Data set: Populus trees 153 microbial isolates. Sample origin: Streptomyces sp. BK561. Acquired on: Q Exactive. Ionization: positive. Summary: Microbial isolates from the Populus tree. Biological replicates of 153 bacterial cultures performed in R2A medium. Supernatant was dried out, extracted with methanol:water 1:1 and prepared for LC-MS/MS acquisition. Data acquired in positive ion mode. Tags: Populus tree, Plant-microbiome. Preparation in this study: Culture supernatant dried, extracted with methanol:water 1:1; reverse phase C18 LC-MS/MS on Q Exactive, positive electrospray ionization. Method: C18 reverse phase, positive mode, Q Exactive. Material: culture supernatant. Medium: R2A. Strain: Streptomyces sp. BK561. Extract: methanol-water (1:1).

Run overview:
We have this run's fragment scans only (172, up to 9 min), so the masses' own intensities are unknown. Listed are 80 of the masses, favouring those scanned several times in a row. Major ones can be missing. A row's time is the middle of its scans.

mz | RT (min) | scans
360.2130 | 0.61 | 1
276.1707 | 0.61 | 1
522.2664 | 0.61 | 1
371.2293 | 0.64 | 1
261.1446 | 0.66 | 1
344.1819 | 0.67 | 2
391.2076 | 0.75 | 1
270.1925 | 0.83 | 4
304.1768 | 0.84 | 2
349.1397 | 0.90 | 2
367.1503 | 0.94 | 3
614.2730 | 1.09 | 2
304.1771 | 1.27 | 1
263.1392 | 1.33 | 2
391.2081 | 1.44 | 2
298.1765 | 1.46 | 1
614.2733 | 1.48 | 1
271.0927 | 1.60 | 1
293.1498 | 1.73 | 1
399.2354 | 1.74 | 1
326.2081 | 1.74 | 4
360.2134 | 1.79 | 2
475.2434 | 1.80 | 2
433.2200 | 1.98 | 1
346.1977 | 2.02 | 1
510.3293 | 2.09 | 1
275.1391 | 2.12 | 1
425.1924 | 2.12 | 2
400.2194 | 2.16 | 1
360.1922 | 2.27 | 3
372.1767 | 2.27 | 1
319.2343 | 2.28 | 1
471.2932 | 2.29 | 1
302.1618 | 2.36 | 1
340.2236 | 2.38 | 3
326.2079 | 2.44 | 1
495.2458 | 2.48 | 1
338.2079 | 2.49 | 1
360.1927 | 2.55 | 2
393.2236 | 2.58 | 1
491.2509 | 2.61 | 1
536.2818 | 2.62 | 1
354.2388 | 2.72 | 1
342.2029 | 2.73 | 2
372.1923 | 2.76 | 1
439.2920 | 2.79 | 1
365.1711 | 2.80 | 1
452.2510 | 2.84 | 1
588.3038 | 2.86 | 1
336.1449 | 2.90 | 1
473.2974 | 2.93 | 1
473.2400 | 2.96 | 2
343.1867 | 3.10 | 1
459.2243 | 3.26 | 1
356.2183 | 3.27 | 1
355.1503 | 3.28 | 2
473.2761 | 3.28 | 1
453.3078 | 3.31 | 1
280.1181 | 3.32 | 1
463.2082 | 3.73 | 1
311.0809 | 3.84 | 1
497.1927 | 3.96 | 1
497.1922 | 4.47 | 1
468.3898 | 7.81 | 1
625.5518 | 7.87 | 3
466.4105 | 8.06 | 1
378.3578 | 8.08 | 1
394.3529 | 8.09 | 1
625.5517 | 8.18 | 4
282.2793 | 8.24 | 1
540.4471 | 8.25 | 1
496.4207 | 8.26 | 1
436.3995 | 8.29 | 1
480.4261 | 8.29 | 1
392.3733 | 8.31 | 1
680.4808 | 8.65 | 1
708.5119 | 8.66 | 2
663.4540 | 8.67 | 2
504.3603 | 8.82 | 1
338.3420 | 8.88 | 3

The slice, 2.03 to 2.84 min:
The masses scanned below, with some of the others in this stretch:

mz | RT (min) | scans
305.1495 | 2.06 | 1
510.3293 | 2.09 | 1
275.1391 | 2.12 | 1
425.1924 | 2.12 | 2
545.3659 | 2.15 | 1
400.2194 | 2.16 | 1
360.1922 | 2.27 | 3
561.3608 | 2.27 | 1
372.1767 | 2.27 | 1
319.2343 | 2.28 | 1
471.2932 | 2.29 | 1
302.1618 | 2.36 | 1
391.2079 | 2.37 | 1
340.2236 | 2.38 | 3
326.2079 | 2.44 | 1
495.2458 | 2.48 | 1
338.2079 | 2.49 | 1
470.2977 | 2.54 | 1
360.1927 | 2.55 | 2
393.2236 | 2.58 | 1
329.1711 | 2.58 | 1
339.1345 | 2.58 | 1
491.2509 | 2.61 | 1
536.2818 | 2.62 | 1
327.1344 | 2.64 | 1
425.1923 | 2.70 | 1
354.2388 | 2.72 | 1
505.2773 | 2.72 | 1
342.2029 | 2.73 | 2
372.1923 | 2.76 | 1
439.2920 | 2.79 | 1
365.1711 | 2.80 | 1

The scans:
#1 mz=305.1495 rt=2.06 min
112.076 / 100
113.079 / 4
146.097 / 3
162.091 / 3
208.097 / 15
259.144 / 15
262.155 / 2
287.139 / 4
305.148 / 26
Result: The ion is C16H21N2O4+. Estimated probability 0.98. Likely class: Carboxylic acids and derivatives. Possibly formed in the source.
Peak formulas, by exact mass: 112.076 C6H10NO+; 208.097 C11H14NO3+; 259.144 C15H19N2O2+; 287.139 C16H19N2O3+; 305.148 C16H21N2O4+ precursor

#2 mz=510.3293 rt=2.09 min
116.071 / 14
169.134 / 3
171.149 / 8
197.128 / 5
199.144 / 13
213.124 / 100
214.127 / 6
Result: The ion is C25H44N5O6+. Estimated probability 1.00.
Peak formulas, by exact mass: 116.071 C5H10NO2+; 171.149 C9H19N2O+; 197.128 C10H17N2O2+; 199.144 C10H19N2O2+; 213.124 C10H17N2O3+

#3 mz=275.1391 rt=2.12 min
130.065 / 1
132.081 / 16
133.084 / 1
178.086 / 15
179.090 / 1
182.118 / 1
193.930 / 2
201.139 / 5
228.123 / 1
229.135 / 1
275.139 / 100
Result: C15H19N2O3+; most likely C15H18N2O3 as [M+H]+. No structure assigned. Estimated probability 0.89.
Ranked candidates for C15H18N2O3 [M+H]+: O=C(O)C1Cc2ccccc2CN1C(=O)C1CCCN1: 0.16; O=C(O)C1c2ccccc2CCN1C(=O)C1CCCN1: 0.05; O=C(O)C1CCCN1C(=O)C1Cc2ccccc2CN1: 0.03; something else: 0.76
Peak formulas, by exact mass: 132.081 C9H10N+; 178.086 C10H12NO2+; 182.118 C10H16NO2+; 201.139 C13H17N2+; 275.139 C15H19N2O3+ precursor

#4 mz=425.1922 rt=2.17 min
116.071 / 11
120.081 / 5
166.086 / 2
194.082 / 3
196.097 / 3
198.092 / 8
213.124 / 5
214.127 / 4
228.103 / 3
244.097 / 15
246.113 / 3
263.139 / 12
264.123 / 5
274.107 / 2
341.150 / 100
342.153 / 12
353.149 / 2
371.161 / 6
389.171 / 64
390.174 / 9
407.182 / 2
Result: C20H29N2O8+; most likely C20H28N2O8 as [M+H]+. No structure assigned. Estimated probability 0.97. Likely class: Carboxylic acids and derivatives.
Ranked candidates for C20H28N2O8 [M+H]+: O=C(CNC(Cc1ccccc1)C(=O)N1CCCC1C(=O)O)C(O)C(O)C(O)CO (in silico): 0.16; O=C(O)C1CCCN1C(=O)C(Cc1ccccc1)NCC1(O)OC(CO)C(O)C1O (in silico): 0.03; something else: 0.81
Peak formulas, by exact mass: 116.071 C5H10NO2+; 120.081 C8H10N+; 198.092 C13H12NO+; 213.124 C10H17N2O3+; 244.097 C14H14NO3+; 263.139 C14H19N2O3+; 264.123 C14H18NO4+; 341.150 C19H21N2O4+; 371.161 C20H23N2O5+; 389.171 C20H25N2O6+

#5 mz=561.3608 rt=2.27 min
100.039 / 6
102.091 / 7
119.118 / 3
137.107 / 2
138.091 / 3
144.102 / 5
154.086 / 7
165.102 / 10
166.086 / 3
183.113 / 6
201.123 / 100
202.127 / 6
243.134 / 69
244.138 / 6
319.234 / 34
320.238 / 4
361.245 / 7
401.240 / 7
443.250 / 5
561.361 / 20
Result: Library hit: deferoxamine; C25H48N6O8; [M+H]+; CC(=O)N(O)CCCCCNC(=O)CCC(=O)N(O)CCCCCNC(=O)CCC(=O)N(O)CCCCCN. Compound class: Carboxylic acids and derivatives.
Peak formulas, by exact mass: 100.039 C4H6NO2+; 102.091 C5H12NO+; 119.118 C5H15N2O+ (piece *N(O)CCCCCN); 137.107 C8H13N2+; 138.091 C8H12NO+; 144.102 C7H14NO2+ (piece *CCCCCN(O)C(C)=O); 154.086 C8H12NO2+; 165.102 C9H13N2O+; 166.086 C9H12NO2+; 183.113 C9H15N2O2+; 201.123 C9H17N2O3+; 243.134 C11H19N2O4+ (piece *C(=O)CCC(=O)NCCCCCN(O)C(C)=O); 319.234 C14H31N4O4+ (piece *N(O)CCCCCNC(=O)CCC(=O)N(O)CCCCCN); 361.245 C16H33N4O5+; 401.240 C18H33N4O6+; 443.250 C20H35N4O7+; 561.361 C25H49N6O8+ precursor

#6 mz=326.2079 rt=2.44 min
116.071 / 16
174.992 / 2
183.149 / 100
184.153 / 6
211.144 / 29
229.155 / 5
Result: C16H28N3O4+; most likely C16H27N3O4 as [M+H]+. No structure assigned. Estimated probability 0.99.
Ranked candidates for C16H27N3O4 [M+H]+: Pro-Ile-Pro, CCC(C)C(NC(=O)C1CCCN1)C(=O)N1CCCC1C(=O)O: 0.29; Pro-Leu-Pro, CC(C)CC(NC(=O)C1CCCN1)C(=O)N1CCCC1C(=O)O: 0.14; something else: 0.57
Peak formulas, by exact mass: 116.071 C5H10NO2+; 183.149 C10H19N2O+; 211.144 C11H19N2O2+; 229.155 C11H21N2O3+

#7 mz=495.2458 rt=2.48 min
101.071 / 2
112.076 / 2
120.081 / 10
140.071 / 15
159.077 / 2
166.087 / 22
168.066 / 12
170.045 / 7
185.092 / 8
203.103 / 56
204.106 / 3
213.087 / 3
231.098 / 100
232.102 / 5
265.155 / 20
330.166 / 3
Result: C23H35N4O8+; most likely C23H34N4O8 as [M+H]+. No structure assigned. Estimated probability 0.99.
Ranked candidates for C23H34N4O8 [M+H]+: CC(C)C(NC(=O)C(CCC(=O)O)NC(=O)C(N)C(C)O)C(=O)NC(Cc1ccccc1)C(=O)O (in silico): 0.17; something else: 0.83
Peak formulas, by exact mass: 120.081 C8H10N+; 140.071 C7H10NO2+; 166.087 C9H12NO2+; 168.066 C8H10NO3+; 170.045 C7H8NO4+; 185.092 C8H13N2O3+; 203.103 C8H15N2O4+; 231.098 C9H15N2O5+; 265.155 C14H21N2O3+

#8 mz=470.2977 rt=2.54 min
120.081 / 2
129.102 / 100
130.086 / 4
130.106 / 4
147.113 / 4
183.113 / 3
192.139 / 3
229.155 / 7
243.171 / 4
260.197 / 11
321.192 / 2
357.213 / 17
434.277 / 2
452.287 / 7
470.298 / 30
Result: The ion is C22H40N5O6+. Estimated probability 0.91.
Peak formulas, by exact mass: 129.102 C6H13N2O+; 229.155 C11H21N2O3+; 243.171 C12H23N2O3+; 260.197 C12H26N3O3+; 357.213 C16H29N4O5+; 452.287 C22H38N5O5+; 470.298 C22H40N5O6+ precursor

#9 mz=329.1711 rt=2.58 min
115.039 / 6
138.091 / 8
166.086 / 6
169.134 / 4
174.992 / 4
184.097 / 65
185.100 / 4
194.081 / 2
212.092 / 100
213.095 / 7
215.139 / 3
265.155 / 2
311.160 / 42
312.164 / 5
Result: C15H25N2O6+; most likely C15H24N2O6 as [M+H]+. No structure assigned. Estimated probability 1.00. Likely class: Carboxylic acids and derivatives.
Ranked candidates for C15H24N2O6 [M+H]+: CC(C)C(NC(=O)C1CCCN1C(=O)CCCC(=O)O)C(=O)O (in silico): 0.21; something else: 0.79
Peak formulas, by exact mass: 115.039 C5H7O3+; 138.091 C8H12NO+; 166.086 C9H12NO2+; 184.097 C9H14NO3+; 212.092 C10H14NO4+; 311.160 C15H23N2O5+

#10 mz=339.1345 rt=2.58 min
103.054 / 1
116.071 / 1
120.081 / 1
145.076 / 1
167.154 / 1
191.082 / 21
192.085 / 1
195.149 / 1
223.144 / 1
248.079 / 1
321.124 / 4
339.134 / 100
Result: C19H19N2O4+; most likely C19H18N2O4 as [M+H]+. No structure assigned. Estimated probability 0.85.
Ranked candidates for C19H18N2O4 [M+H]+: Cc1ccc2nc(COC(=O)C(O)Cc3ccccc3)cc(=O)n2c1: 0.11; O=C(Cc1ccc(CO)cc1)NC1=NC(c2ccc(O)cc2O)=CC1: 0.05; Cc1cccn2c(=O)cc(COC(=O)C(C)Oc3ccccc3)nc12: 0.03; something else: 0.81
Peak formulas, by exact mass: 103.054 C8H7+; 116.071 C5H10NO2+; 191.082 C10H11N2O2+; 321.124 C19H17N2O3+; 339.134 C19H19N2O4+ precursor

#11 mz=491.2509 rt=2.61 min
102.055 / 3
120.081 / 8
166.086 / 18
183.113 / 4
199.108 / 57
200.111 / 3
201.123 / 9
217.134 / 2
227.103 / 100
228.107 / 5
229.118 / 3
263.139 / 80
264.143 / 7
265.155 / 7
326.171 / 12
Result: C24H35N4O7+; most likely C24H34N4O7 as [M+H]+. No structure assigned. Estimated probability 0.98.
Ranked candidates for C24H34N4O7 [M+H]+: CC(C)C(NC(=O)C(CCC(=O)O)NC(=O)C1CCCN1)C(=O)NC(Cc1ccccc1)C(=O)O (in silico): 0.13; something else: 0.87
Peak formulas, by exact mass: 120.081 C8H10N+; 166.086 C9H12NO2+; 199.108 C9H15N2O3+; 201.123 C9H17N2O3+; 227.103 C10H15N2O4+; 263.139 C14H19N2O3+; 265.155 C14H21N2O3+; 326.171 C15H24N3O5+

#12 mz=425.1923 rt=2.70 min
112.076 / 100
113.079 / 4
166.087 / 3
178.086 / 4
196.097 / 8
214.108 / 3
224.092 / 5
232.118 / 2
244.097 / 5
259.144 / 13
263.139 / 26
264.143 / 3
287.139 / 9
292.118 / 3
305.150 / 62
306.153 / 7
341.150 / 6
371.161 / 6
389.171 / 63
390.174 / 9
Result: C20H29N2O8+; most likely C20H28N2O8 as [M+H]+. No structure assigned. Estimated probability 1.00. Likely class: Carboxylic acids and derivatives.
Peak formulas, by exact mass: 112.076 C6H10NO+; 196.097 C10H14NO3+; 224.092 C11H14NO4+; 244.097 C14H14NO3+; 259.144 C15H19N2O2+; 263.139 C14H19N2O3+; 287.139 C16H19N2O3+; 305.150 C16H21N2O4+; 341.150 C19H21N2O4+; 371.161 C20H23N2O5+; 389.171 C20H25N2O6+

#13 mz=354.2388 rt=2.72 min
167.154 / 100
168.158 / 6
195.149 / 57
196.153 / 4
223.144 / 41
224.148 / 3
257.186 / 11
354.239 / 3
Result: C18H32N3O4+; most likely C18H31N3O4 as [M+H]+. No structure assigned. Estimated probability 0.92. Likely class: Carboxylic acids and derivatives.
Peak formulas, by exact mass: 167.154 C10H19N2+; 195.149 C11H19N2O+; 223.144 C12H19N2O2+; 257.186 C13H25N2O3+; 354.239 C18H32N3O4+ precursor

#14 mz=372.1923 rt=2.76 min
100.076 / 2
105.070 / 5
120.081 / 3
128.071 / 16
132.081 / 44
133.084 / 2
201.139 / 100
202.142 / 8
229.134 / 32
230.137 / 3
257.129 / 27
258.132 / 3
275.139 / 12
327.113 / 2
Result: C20H26N3O4+; most likely C20H25N3O4 as [M+H]+. No structure assigned. Estimated probability 0.98. Likely class: Carboxylic acids and derivatives.
Peak formulas, by exact mass: 105.070 C8H9+; 128.071 C6H10NO2+; 132.081 C9H10N+; 201.139 C13H17N2+; 229.134 C14H17N2O+; 257.129 C15H17N2O2+; 275.139 C15H19N2O3+

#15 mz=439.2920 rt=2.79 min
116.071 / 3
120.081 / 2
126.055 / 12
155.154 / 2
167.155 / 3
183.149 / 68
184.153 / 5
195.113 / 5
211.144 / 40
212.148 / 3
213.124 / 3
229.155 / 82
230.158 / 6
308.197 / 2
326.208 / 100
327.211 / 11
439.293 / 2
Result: C22H39N4O5+; most likely C22H38N4O5 as [M+H]+. No structure assigned. Estimated probability 1.00. Likely class: Polypeptides.
Ranked candidates for C22H38N4O5 [M+H]+: CC(C)CC(N)C(=O)N1CCCC1C(=O)N1CCCC1C(=O)NC(CC(C)C)C(=O)O: 0.09; CCC(C)C(N)C(=O)N1CCCC1C(=O)N1CCCC1C(=O)NC(CC(C)C)C(=O)O (in silico): 0.07; CCC(C)C(NC(=O)C1CCCN1C(=O)C1CCCN1C(=O)C(N)CC(C)C)C(=O)O (in silico): 0.04; CCC(C)C(N)C(=O)N1CCCC1C(=O)N1CCCC1C(=O)NC(C(=O)O)C(C)CC (in silico): 0.04; something else: 0.76
Peak formulas, by exact mass: 126.055 C6H8NO2+; 183.149 C10H19N2O+; 195.113 C10H15N2O2+; 211.144 C11H19N2O2+; 229.155 C11H21N2O3+; 326.208 C16H28N3O4+; 439.293 C22H39N4O5+ precursor

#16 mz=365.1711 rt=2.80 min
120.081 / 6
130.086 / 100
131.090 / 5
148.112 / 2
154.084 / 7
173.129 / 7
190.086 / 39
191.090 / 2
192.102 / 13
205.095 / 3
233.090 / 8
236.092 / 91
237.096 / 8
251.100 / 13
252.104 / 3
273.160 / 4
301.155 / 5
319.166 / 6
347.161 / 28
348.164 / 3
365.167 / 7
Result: C18H25N2O6+; most likely C18H24N2O6 as [M+H]+. No structure assigned. Estimated probability 0.75.
Peak formulas, by exact mass: 120.081 C8H10N+; 130.086 C6H12NO2+; 173.129 C8H17N2O2+; 190.086 C11H12NO2+; 192.102 C11H14NO2+; 236.092 C12H14NO4+; 301.155 C17H21N2O3+; 319.166 C17H23N2O4+; 347.161 C18H23N2O5+; 365.167 C18H25N2O6+ precursor

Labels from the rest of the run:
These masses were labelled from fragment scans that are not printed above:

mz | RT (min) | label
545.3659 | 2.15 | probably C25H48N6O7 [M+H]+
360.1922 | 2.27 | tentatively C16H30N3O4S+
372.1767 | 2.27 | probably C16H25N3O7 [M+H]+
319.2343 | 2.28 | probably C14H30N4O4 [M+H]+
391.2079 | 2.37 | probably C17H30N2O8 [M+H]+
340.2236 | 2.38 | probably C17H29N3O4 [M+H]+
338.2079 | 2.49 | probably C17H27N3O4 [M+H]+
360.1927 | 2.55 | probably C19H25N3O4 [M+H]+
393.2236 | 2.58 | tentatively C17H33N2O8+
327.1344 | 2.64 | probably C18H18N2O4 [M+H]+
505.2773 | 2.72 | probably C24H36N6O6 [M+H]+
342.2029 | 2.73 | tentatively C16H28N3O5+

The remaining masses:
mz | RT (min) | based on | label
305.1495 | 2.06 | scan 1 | C16H21N2O4+
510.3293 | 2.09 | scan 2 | C25H44N5O6+
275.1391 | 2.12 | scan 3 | probably C15H18N2O3 [M+H]+
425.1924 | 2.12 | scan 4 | probably C20H28N2O8 [M+H]+
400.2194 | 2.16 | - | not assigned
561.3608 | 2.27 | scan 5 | putatively deferoxamine, C25H48N6O8 [M+H]+
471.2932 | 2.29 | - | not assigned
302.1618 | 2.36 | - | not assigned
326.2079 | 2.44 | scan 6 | probably C16H27N3O4 [M+H]+
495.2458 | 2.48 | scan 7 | probably C23H34N4O8 [M+H]+
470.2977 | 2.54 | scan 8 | C22H40N5O6+
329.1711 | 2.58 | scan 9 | probably C15H24N2O6 [M+H]+
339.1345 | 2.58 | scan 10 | probably C19H18N2O4 [M+H]+
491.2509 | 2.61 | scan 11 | probably C24H34N4O7 [M+H]+
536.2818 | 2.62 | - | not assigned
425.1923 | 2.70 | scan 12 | probably C20H28N2O8 [M+H]+
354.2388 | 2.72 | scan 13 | probably C18H31N3O4 [M+H]+
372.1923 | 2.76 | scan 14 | probably C20H25N3O4 [M+H]+
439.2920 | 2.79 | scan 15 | probably C22H38N4O5 [M+H]+
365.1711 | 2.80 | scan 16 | probably C18H24N2O6 [M+H]+